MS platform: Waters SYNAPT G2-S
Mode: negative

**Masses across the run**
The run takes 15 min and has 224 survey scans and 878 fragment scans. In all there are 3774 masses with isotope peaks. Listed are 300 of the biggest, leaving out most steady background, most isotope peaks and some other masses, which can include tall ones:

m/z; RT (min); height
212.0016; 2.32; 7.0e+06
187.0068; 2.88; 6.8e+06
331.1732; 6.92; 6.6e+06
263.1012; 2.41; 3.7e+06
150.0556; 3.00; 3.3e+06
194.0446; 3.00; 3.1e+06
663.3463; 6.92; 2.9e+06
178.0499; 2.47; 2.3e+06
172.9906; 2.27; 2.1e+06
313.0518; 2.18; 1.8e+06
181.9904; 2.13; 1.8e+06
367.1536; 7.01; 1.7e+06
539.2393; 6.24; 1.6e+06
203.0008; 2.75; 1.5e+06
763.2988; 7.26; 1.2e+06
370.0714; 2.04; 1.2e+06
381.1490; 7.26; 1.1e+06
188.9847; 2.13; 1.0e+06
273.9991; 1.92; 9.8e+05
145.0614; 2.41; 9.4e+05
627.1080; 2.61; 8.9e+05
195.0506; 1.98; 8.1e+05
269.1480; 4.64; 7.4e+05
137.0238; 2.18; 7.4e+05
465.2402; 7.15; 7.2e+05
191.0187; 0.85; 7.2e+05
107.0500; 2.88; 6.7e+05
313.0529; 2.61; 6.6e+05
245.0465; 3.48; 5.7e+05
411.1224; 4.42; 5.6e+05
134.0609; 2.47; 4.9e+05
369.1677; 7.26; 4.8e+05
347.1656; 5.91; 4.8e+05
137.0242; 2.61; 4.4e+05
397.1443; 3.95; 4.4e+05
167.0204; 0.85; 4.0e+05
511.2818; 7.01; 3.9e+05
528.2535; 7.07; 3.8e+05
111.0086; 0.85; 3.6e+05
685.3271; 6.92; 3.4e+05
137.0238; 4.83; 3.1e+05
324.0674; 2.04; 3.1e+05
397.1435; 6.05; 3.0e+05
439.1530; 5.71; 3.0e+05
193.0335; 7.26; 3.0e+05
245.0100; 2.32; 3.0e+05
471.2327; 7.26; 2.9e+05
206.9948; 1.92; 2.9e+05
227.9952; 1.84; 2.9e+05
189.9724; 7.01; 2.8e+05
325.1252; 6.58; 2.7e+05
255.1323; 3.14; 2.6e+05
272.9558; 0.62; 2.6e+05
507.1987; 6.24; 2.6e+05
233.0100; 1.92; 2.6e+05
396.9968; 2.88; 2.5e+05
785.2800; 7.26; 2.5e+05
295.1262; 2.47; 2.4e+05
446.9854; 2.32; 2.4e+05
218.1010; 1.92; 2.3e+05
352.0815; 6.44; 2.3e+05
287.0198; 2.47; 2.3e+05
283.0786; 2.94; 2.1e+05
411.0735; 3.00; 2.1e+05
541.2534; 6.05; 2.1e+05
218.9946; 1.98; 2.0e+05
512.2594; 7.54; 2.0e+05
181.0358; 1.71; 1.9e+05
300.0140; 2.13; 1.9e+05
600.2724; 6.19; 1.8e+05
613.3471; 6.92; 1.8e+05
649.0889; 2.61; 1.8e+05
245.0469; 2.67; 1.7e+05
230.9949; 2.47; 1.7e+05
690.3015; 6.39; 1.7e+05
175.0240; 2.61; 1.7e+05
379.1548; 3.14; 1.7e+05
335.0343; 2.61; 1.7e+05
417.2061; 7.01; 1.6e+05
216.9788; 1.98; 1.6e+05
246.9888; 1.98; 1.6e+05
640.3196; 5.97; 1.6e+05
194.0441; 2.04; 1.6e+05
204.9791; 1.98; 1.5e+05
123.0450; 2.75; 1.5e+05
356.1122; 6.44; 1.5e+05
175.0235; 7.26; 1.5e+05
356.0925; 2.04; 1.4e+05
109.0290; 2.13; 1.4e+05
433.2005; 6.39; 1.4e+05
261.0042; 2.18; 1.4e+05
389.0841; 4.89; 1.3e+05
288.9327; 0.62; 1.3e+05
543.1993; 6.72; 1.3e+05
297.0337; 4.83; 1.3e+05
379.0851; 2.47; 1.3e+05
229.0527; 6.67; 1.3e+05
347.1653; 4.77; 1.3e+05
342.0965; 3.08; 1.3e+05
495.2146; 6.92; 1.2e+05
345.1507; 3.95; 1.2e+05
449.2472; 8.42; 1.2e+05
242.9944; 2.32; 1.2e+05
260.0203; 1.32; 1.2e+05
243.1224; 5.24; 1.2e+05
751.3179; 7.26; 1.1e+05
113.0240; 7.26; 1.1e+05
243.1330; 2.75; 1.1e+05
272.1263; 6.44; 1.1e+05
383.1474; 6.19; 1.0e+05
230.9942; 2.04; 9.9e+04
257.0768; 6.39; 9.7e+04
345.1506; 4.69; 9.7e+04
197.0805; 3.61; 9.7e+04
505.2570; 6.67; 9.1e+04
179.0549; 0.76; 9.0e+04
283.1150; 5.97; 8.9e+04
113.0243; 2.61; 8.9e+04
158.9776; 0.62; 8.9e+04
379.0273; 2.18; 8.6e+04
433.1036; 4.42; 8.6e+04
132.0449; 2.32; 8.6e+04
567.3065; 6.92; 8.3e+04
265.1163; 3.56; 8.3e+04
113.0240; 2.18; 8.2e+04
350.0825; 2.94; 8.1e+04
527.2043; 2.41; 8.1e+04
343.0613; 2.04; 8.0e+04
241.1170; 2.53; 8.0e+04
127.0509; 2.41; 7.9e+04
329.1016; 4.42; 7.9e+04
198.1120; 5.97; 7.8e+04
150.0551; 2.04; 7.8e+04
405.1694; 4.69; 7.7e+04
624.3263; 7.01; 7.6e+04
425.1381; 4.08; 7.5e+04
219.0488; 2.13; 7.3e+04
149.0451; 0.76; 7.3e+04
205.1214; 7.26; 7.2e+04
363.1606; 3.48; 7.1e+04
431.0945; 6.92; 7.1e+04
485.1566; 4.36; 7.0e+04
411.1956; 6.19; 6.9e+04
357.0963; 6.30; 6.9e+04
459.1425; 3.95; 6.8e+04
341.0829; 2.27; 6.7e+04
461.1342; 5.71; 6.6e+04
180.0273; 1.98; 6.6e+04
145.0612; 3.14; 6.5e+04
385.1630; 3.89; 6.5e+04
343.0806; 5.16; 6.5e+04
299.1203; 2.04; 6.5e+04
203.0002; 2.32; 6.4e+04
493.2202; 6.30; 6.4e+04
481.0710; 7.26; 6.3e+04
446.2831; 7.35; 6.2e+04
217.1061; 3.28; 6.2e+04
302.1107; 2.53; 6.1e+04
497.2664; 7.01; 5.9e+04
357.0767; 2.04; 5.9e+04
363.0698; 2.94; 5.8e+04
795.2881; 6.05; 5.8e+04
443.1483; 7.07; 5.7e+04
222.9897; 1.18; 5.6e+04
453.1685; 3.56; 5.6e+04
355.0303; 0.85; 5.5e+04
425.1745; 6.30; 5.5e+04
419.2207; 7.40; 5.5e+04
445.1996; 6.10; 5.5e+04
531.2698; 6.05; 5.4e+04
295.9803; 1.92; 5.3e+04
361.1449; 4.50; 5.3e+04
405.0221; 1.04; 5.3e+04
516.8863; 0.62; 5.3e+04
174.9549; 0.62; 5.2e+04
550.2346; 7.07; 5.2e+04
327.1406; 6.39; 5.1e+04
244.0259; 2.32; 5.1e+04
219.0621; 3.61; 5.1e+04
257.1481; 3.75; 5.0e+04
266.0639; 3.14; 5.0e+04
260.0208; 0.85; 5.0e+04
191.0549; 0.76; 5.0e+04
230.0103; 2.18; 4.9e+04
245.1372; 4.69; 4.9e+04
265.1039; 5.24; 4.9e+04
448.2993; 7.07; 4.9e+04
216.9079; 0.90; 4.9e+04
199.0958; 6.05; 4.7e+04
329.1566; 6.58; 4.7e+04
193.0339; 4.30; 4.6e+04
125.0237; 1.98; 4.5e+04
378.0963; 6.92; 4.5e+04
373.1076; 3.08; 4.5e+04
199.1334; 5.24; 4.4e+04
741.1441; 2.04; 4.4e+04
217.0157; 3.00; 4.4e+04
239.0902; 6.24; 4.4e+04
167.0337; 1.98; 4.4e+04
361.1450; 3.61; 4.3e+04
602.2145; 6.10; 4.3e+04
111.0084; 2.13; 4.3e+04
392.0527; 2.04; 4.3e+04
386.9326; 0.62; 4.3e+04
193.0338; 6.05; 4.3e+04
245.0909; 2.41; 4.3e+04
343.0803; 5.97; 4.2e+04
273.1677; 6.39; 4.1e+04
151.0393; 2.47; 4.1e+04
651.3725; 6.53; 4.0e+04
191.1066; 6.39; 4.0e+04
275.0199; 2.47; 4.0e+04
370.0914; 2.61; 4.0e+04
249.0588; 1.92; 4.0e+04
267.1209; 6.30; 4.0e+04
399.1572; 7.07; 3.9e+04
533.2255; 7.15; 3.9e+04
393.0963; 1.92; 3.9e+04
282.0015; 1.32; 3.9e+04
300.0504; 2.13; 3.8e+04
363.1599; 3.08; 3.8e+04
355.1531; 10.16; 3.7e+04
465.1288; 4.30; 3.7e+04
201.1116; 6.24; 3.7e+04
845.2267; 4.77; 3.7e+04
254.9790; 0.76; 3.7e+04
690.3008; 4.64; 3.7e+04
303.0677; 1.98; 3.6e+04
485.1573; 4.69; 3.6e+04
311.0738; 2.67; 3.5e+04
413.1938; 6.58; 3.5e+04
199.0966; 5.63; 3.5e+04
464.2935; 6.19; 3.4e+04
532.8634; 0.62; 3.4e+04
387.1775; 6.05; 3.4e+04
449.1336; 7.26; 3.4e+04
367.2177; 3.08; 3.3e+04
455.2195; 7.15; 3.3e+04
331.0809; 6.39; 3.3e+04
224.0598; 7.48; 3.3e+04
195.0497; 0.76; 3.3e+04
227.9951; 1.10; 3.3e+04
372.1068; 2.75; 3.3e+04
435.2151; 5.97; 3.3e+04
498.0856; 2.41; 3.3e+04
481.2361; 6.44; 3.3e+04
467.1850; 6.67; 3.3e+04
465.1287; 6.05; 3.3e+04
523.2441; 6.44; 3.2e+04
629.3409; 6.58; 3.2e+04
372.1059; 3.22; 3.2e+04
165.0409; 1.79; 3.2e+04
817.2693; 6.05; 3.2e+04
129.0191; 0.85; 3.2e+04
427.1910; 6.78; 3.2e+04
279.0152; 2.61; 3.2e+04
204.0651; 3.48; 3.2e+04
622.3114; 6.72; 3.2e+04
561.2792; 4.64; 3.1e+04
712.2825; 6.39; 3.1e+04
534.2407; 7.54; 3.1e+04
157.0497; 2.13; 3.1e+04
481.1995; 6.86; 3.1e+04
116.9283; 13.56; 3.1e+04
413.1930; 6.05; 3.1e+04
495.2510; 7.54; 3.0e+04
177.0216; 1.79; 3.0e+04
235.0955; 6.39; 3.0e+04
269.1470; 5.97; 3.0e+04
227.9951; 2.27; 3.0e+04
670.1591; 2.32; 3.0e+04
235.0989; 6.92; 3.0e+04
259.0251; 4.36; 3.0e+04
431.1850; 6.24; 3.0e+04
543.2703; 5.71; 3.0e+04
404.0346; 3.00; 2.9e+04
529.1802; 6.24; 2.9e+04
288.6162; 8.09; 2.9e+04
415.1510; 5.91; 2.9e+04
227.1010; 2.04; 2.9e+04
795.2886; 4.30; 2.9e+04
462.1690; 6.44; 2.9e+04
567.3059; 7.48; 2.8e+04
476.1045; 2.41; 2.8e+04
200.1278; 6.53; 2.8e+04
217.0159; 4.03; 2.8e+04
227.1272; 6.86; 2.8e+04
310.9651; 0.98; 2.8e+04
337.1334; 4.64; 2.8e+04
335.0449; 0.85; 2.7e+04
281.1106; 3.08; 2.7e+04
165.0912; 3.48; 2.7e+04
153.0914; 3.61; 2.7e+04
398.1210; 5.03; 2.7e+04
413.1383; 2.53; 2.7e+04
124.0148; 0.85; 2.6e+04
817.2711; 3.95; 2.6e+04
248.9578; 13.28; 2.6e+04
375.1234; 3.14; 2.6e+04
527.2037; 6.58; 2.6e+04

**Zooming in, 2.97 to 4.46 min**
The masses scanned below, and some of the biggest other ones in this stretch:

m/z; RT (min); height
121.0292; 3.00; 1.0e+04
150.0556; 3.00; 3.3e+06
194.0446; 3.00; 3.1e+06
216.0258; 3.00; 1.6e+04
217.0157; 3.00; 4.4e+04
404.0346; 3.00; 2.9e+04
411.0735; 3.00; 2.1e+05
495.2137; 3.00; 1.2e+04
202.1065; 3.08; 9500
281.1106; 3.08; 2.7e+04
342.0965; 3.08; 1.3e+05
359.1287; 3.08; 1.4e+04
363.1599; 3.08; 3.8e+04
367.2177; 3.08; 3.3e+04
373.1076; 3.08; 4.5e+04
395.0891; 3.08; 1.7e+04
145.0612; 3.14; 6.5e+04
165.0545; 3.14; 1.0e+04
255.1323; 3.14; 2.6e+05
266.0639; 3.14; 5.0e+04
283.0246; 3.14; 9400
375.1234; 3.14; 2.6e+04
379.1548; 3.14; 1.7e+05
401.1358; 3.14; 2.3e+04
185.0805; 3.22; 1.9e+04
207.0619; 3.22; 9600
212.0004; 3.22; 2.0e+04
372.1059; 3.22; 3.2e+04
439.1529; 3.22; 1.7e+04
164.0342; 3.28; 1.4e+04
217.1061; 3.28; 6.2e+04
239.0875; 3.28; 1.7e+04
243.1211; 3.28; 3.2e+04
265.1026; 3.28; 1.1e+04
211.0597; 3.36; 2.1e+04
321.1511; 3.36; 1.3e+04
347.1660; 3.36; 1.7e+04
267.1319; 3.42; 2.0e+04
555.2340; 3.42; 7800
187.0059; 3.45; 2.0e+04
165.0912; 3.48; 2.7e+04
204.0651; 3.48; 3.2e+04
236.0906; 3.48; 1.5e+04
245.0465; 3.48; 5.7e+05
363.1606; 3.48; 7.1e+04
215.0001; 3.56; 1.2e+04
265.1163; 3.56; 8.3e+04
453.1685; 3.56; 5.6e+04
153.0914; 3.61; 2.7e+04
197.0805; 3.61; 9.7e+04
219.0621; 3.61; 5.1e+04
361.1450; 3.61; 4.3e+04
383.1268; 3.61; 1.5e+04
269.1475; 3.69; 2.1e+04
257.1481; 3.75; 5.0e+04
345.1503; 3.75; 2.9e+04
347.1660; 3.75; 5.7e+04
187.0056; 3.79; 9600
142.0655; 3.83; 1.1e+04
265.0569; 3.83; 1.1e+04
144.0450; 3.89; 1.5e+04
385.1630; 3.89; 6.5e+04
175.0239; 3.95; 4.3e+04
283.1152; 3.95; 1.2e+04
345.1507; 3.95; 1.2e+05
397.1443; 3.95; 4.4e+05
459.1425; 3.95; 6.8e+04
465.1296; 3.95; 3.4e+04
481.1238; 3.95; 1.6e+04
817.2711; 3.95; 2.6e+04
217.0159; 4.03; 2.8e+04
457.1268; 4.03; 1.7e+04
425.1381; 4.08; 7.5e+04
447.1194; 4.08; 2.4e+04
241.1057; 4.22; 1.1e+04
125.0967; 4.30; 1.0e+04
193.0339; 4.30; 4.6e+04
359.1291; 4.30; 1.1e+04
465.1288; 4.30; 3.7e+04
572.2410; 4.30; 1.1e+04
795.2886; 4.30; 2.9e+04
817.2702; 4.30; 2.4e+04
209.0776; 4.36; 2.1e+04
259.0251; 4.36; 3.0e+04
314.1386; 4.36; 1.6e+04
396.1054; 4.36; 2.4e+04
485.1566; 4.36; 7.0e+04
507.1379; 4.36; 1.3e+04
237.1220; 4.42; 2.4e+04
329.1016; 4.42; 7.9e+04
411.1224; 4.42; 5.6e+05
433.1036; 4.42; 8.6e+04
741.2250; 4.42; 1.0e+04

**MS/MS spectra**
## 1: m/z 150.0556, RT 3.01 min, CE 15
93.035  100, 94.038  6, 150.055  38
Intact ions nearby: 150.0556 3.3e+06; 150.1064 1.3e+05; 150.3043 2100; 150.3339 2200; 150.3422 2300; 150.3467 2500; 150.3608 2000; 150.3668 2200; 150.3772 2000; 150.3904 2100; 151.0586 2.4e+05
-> C8H8NO2-; most likely C8H9NO2 as [M-H]-. No structure assigned.
Peak formulas, by exact mass:
m/z 93.035 C6H5O-
m/z 150.055 C8H8NO2- precursor

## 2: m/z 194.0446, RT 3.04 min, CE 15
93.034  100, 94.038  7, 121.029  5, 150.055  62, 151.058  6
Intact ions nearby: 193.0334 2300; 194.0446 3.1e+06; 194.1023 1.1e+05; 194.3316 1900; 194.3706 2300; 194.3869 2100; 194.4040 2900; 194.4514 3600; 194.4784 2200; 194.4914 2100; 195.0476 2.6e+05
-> Tentatively Salicyluric acid, O=C(O)CNC(=O)c1ccccc1O (C9H9NO4, [M-H]-).
Peak formulas, by exact mass:
m/z 93.034 C6H5O-
m/z 121.029 C7H5O2-
m/z 150.055 C8H8NO2-
Ranked candidates for C9H9NO4 [M-H]-:
Salicyluric acid, O=C(O)CNC(=O)c1ccccc1O, p=55%
4-Hydroxyhippuric acid, O=C(O)CNC(=O)c1ccc(O)cc1, p=5%
other, p=40%

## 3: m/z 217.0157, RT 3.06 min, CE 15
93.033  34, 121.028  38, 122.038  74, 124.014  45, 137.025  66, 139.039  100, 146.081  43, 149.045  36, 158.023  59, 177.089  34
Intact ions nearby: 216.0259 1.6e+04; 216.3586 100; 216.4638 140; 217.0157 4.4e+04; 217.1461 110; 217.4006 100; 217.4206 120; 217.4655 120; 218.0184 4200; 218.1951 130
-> C8H9O5S-; most likely C8H10O5S as [M-H]-. No structure assigned. A better scan would help confirm this.
Peak formulas, by exact mass:
m/z 121.028 C7H5O2-
m/z 137.025 C7H5O3-
m/z 139.039 C7H7O3-
Ranked candidates for C8H10O5S [M-H]-:
2-methoxy-4-methylphenol sulfate, COc1cc(C)ccc1OS(=O)(=O)O, p=29%
other, p=71%

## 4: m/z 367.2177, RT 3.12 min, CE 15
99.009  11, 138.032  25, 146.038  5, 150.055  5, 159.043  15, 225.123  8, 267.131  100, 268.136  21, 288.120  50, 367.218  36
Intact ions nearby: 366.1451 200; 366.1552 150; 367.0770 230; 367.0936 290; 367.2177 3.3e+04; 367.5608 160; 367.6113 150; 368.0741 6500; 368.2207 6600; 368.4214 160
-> Tentative formulas, best first: C18H31N4O2S- 0.10.

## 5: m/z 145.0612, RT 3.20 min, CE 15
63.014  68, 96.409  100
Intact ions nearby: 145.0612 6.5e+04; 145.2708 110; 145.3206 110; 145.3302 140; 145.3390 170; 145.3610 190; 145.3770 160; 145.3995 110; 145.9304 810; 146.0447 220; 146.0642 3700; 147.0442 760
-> Best ion formula, uncertain: C5H9N2O3-. A better scan would help confirm this.

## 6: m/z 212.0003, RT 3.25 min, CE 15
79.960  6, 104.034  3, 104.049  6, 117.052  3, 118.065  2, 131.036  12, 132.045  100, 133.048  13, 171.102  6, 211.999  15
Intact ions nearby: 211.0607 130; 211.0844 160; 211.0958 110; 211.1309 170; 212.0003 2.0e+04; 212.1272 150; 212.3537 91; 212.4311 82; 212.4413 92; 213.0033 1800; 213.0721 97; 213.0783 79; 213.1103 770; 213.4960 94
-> Tentatively Indoxyl sulfate, O=S(=O)(O)Oc1c[nH]c2ccccc12 or a related isomer (C8H7NO4S, [M-H]-). A better scan would help confirm this.
Peak formulas, by exact mass:
m/z 104.049 C7H6N-
m/z 132.045 C8H6NO-
Ranked candidates for C8H7NO4S [M-H]-:
Indoxyl sulfate, O=S(=O)(O)Oc1c[nH]c2ccccc12, p=47%
other, p=53%

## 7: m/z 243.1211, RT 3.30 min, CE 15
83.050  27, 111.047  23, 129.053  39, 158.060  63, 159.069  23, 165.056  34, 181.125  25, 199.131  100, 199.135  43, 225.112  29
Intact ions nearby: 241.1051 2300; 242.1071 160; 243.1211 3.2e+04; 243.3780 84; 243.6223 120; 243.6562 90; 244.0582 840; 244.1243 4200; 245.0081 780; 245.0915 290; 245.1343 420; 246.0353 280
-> Losses from the precursor: CO2 to 199.131.

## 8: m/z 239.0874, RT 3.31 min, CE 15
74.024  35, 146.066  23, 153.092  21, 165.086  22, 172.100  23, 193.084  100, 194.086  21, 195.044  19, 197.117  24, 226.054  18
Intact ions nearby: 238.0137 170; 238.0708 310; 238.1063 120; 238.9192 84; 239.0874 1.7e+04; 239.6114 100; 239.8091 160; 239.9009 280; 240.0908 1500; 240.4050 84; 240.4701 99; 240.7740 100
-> Tentative formulas, best first: C7H15N2O7- 0.20. Losses from the precursor: CH2O2 to 193.084, C2H2O3 to 165.086.

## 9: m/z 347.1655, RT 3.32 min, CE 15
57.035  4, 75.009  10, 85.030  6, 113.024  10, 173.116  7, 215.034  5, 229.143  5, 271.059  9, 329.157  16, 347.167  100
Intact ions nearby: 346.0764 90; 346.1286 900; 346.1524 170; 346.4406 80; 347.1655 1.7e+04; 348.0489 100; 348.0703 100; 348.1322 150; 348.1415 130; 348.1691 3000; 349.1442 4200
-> Losses from the precursor: H2O to 329.157.

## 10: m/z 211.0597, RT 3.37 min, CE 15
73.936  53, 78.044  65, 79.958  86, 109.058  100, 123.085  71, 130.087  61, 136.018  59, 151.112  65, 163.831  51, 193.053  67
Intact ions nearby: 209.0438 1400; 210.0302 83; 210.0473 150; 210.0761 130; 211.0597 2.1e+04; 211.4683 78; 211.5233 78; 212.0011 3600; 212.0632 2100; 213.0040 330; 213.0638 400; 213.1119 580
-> Best ion formula, uncertain: C10H11O5-. A better scan would help confirm this. Some main peaks are unassigned, so the spectrum may be mixed.

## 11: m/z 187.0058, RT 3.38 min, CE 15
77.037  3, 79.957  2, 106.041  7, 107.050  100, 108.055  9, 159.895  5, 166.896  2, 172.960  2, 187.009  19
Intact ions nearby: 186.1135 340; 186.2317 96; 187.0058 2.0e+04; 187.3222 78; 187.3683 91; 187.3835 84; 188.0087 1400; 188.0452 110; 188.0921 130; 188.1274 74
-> C7H7O4S-; most likely C7H8O4S as [M-H]-. No structure assigned. A better scan would help confirm this.
Peak formulas, by exact mass:
m/z 107.050 C7H7O-
m/z 187.009 C7H7O4S- precursor
Ranked candidates for C7H8O4S [M-H]-:
p-Cresol sulfate, Cc1ccc(OS(=O)(=O)O)cc1, p=42%
o-cresol sulfate, Cc1ccccc1OS(=O)(=O)O, p=7%
(3-methylphenyl) hydrogen sulfate, Cc1cccc(OS(=O)(=O)O)c1, p=5%
other, p=46%

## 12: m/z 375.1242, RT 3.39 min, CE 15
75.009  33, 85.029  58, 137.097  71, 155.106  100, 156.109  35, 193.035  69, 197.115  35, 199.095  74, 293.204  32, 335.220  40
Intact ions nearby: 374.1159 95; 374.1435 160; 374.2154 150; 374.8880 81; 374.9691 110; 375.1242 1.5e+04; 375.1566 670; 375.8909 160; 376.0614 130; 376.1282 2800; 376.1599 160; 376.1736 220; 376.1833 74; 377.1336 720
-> No confident match or formula.

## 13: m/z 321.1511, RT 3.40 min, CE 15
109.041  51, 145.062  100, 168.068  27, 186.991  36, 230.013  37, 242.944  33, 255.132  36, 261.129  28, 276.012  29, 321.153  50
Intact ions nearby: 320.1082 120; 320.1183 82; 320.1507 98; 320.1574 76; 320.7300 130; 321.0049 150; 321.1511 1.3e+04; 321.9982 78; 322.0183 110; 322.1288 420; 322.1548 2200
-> Losses from the precursor: C2H4O2 to 261.129.

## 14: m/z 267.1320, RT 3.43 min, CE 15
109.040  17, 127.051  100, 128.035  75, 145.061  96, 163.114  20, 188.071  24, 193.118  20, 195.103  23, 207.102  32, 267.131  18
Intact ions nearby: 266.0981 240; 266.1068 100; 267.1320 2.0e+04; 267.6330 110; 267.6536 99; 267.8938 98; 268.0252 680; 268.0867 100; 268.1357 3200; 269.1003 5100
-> No confident match or formula.

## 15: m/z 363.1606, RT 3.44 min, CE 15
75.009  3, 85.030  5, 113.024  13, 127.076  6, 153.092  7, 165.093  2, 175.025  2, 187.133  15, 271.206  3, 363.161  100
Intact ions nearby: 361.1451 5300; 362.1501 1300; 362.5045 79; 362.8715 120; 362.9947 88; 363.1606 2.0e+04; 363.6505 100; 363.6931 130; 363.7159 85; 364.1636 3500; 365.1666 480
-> No annotation.

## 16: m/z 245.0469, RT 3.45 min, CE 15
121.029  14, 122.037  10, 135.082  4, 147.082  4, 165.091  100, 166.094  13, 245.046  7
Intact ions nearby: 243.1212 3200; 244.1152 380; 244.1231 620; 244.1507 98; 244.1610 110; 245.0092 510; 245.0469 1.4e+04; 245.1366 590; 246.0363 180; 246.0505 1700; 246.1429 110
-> C10H13O5S-; most likely C10H14O5S as [M-H]-. No structure assigned.
Peak formulas, by exact mass:
m/z 121.029 C7H5O2-
m/z 135.082 C9H11O-
m/z 165.091 C10H13O2-
m/z 245.046 C10H13O5S- precursor
Ranked candidates for C10H14O5S [M-H]-:
CC(C)c1ccc(CO)cc1OS(=O)(=O)O (in silico), p=14%
other, p=86%

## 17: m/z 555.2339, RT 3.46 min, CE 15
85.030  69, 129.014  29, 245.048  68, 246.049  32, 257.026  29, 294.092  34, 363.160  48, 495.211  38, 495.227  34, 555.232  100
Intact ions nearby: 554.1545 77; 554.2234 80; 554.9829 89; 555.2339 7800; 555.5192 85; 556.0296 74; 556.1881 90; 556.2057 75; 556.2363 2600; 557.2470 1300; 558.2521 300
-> Losses from the precursor: C2H4O2 to 495.211.

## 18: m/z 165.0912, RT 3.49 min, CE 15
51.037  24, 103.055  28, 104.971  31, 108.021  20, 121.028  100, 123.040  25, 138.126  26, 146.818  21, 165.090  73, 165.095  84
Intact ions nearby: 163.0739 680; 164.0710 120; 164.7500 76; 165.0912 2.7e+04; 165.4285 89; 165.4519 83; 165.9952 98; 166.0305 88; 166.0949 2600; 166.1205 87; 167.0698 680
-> Comes out with scan 16, which has this ion among its fragments, so it may be a piece broken off in the ion source. Going by this scan only: C10H13O2-; most likely C10H14O2 as [M-H]-. No structure assigned.

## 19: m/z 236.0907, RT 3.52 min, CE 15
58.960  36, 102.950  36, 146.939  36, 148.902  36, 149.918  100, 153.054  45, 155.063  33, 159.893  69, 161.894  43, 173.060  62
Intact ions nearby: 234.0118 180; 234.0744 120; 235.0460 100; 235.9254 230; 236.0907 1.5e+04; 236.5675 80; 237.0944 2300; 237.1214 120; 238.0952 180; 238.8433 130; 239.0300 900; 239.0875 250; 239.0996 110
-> Best ion formula, uncertain: C12H14NO4-. A better scan would help confirm this. Some main peaks are unassigned, so the spectrum may be mixed.

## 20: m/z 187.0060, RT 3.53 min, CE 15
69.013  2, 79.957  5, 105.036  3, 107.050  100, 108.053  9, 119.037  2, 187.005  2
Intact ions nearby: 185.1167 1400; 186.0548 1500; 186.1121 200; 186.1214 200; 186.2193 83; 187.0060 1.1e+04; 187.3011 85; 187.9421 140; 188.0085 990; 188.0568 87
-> [M-H]- of C7H8O4S, probably p-Cresol sulfate, Cc1ccc(OS(=O)(=O)O)cc1. Class: Organic sulfuric acids and derivatives.
Peak formulas, by exact mass:
m/z 107.050 C7H7O-
m/z 187.005 C7H7O4S- precursor
Ranked candidates for C7H8O4S [M-H]-:
p-Cresol sulfate, Cc1ccc(OS(=O)(=O)O)cc1, p=72%
o-cresol sulfate, Cc1ccccc1OS(=O)(=O)O, p=5%
other, p=23%

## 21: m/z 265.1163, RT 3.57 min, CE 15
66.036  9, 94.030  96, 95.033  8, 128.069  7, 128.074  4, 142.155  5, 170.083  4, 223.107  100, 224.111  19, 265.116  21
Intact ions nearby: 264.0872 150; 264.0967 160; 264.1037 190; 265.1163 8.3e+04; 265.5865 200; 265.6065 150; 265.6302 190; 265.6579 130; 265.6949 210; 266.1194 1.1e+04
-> Losses from the precursor: C2H2O to 223.107.

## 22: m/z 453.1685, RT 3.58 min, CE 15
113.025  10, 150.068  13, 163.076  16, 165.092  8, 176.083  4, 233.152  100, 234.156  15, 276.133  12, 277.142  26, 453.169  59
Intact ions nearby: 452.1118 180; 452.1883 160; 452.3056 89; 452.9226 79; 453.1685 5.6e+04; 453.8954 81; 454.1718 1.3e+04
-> Reads as metal adduct ion.

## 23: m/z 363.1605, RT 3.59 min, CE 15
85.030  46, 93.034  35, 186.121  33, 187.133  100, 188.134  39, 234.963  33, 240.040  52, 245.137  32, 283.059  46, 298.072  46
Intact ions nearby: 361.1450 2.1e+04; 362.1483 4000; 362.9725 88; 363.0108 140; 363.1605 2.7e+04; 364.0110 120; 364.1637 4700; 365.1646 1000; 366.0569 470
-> Unknown.

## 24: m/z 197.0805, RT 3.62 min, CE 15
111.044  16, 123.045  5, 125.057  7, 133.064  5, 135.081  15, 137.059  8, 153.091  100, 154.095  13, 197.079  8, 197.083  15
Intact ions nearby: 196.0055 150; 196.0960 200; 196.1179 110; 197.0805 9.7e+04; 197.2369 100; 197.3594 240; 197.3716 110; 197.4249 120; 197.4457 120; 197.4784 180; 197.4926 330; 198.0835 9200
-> C10H13O4-; most likely C10H14O4 as [M-H]-. No structure assigned.
Peak formulas, by exact mass:
m/z 111.044 C6H7O2-
m/z 123.045 C7H7O2-
m/z 135.081 C9H11O-
m/z 153.091 C9H13O2-
m/z 197.083 C10H13O4- precursor
Ranked candidates for C10H14O4 [M-H]-:
O=C(O)CCCC1C(=O)CCCC1=O (in silico), p=12%
4-(2,5-dimethyl-4-oxofuran-3-yl)butanoic acid, CC1=C(CCCC(=O)O)C(=O)C(C)O1, p=6%
other, p=82%

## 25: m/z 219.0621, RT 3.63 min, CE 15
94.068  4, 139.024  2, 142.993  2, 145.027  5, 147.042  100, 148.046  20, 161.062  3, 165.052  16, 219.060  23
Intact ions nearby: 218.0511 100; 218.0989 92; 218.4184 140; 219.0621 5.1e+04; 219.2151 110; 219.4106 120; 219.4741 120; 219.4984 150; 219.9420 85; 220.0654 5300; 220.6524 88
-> Comes out with scan 24, and together they fit one molecule, C10H14O4, as [M-H]- there and [M+Na-2H]- here. The ion is then C10H12NaO4-.
Peak formulas, by exact mass:
m/z 145.027 C7H6NaO2-
m/z 147.042 C7H8NaO2-

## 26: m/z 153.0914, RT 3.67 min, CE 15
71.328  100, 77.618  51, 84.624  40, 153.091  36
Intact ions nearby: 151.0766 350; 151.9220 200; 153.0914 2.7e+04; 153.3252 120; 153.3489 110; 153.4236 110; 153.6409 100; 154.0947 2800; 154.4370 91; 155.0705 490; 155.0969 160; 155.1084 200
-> Comes out with scan 24, whose fragments include this mass, so it may be a piece formed before the scan. From this scan alone: Best ion formula, uncertain: C9H13O2-. A better scan would help confirm this. Some main peaks are unassigned, so the spectrum may be mixed.

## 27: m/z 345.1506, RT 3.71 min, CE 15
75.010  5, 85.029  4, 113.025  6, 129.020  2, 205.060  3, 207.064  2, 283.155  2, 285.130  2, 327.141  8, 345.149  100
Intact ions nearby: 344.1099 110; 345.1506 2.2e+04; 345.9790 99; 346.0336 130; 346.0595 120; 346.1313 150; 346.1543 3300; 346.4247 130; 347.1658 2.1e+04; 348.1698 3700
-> Losses from the precursor: H2O to 327.141, C2H4O2 to 285.130.

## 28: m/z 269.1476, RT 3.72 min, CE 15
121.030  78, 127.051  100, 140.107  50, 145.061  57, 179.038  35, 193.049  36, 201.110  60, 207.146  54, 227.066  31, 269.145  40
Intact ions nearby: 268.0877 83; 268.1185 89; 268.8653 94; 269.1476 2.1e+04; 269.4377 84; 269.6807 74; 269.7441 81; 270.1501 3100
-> Losses from the precursor: C5H7NO3 to 140.107.

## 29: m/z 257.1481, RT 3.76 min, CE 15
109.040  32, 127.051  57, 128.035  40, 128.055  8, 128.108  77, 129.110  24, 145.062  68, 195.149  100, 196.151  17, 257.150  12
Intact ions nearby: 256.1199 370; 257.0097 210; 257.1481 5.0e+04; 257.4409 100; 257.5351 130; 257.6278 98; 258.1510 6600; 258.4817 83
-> Tentatively Gln-C7:0, CCCCCCC(=O)NC(CCC(N)=O)C(=O)O (C12H22N2O4, [M-H]-). Class: Carboxylic acids and derivatives. A better scan would help confirm this.
Peak formulas, by exact mass:
m/z 109.040 C5H5N2O-
m/z 127.051 C5H7N2O2-
m/z 128.035 C5H6NO3-
m/z 128.108 C7H14NO-
m/z 145.062 C5H9N2O3-
m/z 195.149 C11H19N2O-
m/z 257.150 C12H21N2O4- precursor
Ranked candidates for C12H22N2O4 [M-H]-:
Gln-C7:0, CCCCCCC(=O)NC(CCC(N)=O)C(=O)O, p=67%
4-methylhexanoylglutamine, CCC(C)CCC(=O)NC(CCC(N)=O)C(=O)O, p=4%
other, p=29%

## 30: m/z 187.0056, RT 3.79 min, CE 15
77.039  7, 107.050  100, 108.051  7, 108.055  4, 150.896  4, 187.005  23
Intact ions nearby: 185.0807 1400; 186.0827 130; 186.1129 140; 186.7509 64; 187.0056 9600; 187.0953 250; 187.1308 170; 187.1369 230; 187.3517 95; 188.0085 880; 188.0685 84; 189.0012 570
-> [M-H]- of C7H8O4S, probably p-Cresol sulfate, Cc1ccc(OS(=O)(=O)O)cc1. A better scan would help confirm this.
Peak formulas, by exact mass:
m/z 77.039 C6H5-
m/z 107.050 C7H7O-
Ranked candidates for C7H8O4S [M-H]-:
p-Cresol sulfate, Cc1ccc(OS(=O)(=O)O)cc1, p=76%
other, p=24%

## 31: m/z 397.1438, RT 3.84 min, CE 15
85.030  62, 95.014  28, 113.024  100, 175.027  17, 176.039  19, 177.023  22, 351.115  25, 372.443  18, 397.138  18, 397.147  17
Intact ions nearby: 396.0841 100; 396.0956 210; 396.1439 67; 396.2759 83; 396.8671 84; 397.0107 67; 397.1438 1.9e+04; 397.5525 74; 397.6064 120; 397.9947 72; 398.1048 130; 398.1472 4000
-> Tentative formulas, best first: C18H25N2O6S- 0.18.

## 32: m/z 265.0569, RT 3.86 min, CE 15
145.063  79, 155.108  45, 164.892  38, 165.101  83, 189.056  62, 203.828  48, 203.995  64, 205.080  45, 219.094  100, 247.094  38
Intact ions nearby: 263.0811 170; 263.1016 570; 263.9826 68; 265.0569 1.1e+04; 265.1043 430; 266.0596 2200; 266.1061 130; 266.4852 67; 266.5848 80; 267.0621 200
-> Best ion formula, uncertain: C13H10N2NaO3-. This ion alone may not settle the call. Some main peaks are unassigned, so the spectrum may be mixed.

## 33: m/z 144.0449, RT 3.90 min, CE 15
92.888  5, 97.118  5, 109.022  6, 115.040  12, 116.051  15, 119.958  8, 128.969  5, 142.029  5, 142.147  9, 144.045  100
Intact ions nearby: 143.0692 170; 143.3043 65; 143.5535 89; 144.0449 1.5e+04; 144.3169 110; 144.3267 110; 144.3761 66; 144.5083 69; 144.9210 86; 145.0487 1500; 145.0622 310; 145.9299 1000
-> C9H6NO-; most likely C9H7NO as [M-H]-. No structure assigned.

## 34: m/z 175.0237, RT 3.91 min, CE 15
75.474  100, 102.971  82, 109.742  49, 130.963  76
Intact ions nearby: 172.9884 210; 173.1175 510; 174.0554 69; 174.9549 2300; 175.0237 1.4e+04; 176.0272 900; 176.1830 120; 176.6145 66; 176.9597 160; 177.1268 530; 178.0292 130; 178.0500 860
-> Best ion formula, uncertain: C6H7O6-. A better scan would help confirm this. Some main peaks are unassigned, so the spectrum may be mixed.

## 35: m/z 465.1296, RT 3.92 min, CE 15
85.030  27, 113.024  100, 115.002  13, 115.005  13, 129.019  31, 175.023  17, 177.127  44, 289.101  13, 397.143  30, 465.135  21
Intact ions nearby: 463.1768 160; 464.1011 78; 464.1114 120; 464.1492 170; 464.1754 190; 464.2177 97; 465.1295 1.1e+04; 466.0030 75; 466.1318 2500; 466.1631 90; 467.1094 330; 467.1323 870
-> Losses from the precursor: C6H8O6 to 289.101.

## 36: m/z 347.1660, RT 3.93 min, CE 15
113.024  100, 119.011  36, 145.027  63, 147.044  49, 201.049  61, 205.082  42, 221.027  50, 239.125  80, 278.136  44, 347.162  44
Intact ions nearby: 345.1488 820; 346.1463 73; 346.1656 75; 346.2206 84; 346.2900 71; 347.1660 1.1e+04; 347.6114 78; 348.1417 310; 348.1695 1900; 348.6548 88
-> No confident match or formula.

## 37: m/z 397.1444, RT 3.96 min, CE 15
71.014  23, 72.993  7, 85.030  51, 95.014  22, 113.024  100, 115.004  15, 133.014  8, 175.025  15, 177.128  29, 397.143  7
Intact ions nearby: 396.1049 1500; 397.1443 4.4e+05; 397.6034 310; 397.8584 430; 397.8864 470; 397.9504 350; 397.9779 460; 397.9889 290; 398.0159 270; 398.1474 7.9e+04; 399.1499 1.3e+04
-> Tentative formulas, best first: C19H26O7P- 0.22; C14H25N2O11- 0.14.

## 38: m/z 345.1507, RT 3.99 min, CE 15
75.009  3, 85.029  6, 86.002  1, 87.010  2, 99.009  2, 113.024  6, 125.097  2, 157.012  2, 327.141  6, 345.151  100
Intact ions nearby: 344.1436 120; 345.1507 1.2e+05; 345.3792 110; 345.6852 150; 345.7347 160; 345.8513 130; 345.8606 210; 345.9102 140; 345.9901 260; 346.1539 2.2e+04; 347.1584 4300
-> Losses from the precursor: H2O to 327.141.

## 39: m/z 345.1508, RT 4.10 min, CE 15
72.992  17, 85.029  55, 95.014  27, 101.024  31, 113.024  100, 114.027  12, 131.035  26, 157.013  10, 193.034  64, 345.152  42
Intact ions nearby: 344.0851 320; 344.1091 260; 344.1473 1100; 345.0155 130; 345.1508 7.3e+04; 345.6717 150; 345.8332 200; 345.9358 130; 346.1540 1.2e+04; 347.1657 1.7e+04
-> Not annotated.

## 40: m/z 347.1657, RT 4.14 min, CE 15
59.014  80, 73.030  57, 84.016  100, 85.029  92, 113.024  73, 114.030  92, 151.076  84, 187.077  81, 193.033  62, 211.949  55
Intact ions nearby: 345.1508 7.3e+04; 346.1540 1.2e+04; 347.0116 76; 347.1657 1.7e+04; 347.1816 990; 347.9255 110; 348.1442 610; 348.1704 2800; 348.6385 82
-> No annotation.

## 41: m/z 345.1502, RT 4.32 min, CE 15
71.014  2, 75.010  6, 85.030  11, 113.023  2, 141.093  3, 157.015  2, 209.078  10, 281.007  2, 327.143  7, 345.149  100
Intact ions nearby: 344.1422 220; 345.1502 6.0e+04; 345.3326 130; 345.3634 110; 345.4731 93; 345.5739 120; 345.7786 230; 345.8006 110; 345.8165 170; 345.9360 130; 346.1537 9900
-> No annotation.

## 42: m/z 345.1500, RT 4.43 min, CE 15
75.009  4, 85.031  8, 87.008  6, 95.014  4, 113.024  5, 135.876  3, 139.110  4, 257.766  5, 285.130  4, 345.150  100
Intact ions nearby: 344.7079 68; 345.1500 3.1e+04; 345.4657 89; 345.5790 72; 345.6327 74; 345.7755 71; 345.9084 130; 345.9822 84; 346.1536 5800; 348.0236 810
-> Losses from the precursor: C2H4O2 to 285.130.

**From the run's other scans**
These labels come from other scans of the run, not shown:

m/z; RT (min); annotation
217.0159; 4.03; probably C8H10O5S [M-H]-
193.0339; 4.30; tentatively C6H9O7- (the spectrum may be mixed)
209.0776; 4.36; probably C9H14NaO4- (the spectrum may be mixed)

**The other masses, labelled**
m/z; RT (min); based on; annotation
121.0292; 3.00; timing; probably an in-source fragment of the molecule that gives 217.0157 (C8H10O5S)
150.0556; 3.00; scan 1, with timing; C8H8NO2-, probably an in-source fragment of the molecule that gives 194.0446 (tentatively Salicyluric acid)
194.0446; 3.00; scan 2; tentatively Salicyluric acid, C9H9NO4 [M-H]-
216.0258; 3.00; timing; probably [M+Na-2H]- of the molecule that gives 194.0446 (tentatively Salicyluric acid)
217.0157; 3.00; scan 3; probably C8H10O5S [M-H]-
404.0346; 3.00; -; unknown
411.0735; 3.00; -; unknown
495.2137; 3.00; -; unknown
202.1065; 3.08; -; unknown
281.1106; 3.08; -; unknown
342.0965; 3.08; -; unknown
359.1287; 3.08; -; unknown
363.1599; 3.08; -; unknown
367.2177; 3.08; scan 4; unknown
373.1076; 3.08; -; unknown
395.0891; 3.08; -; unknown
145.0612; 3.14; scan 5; tentatively C5H9N2O3-
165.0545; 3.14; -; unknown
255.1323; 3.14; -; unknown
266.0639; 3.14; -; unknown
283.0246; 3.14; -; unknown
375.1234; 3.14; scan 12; unknown
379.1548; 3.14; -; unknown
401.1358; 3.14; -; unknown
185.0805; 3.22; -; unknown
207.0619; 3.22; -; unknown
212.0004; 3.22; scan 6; tentatively Indoxyl sulfate or an isomer, C8H7NO4S [M-H]-
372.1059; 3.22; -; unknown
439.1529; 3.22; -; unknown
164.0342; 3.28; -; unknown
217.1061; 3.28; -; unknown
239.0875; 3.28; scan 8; unknown
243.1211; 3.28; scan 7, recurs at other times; unknown (perhaps background, or a peak's tail)
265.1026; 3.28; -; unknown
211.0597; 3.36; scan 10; tentatively C10H11O5- (the spectrum may be mixed)
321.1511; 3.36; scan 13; unknown
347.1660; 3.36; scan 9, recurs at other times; unknown (perhaps background, or a peak's tail)
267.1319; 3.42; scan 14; unknown
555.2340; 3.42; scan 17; unknown
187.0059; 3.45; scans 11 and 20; likely p-Cresol sulfate, C7H8O4S [M-H]-
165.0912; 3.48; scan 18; probably C10H14O2 [M-H]-
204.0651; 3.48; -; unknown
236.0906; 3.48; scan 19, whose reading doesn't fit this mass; unknown
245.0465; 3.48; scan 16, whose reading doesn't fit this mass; unknown
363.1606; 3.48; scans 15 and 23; unknown
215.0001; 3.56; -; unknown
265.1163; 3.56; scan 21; unknown
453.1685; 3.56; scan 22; probably a metal adduct ion
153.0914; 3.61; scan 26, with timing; C9H13O2-, probably an in-source fragment of the molecule that gives 197.0805 (C10H14O4)
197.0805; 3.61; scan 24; probably C10H14O4 [M-H]-
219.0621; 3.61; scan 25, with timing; probably [M+Na-2H]- of the molecule that gives 197.0805 (C10H14O4)
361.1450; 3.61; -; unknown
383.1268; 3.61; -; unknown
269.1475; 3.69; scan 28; unknown
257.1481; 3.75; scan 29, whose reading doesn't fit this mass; unknown
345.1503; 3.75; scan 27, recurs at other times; unknown (perhaps background, or a peak's tail)
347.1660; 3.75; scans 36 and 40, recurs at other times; unknown (perhaps background, or a peak's tail)
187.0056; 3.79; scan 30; likely p-Cresol sulfate, C7H8O4S [M-H]-
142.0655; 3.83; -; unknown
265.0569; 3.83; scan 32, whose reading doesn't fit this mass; unknown
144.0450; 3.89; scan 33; probably C9H7NO [M-H]-
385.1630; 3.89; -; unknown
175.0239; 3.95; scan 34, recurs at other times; tentatively C6H7O6- (the spectrum may be mixed) (perhaps background, or a peak's tail)
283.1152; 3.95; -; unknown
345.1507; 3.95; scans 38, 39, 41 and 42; unknown
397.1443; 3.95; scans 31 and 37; unknown
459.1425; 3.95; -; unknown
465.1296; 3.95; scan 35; unknown
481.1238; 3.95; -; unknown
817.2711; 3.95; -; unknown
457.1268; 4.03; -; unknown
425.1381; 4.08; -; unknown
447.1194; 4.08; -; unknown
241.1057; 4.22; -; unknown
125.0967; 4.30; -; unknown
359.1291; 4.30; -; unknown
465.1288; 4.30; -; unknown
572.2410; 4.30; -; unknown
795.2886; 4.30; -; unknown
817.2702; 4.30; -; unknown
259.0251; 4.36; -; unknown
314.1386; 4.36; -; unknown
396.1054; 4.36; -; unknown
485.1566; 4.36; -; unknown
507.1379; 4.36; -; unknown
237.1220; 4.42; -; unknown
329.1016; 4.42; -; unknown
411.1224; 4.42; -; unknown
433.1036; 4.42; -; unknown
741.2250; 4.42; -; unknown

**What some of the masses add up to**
- At 3.00 min, 3 masses probably come from one molecule, tentatively Salicyluric acid (C9H9NO4): 194.0446 [M-H]-, 216.0258 [M+Na-2H]- and 150.0556 fragment.
- At 3.00 min, 2 masses probably come from one molecule, C8H10O5S: 217.0157 [M-H]- and 121.0292 fragment.
- At 3.61 min, 3 masses probably come from one molecule, C10H14O4: 197.0805 [M-H]-, 219.0621 [M+Na-2H]- and 153.0914 fragment.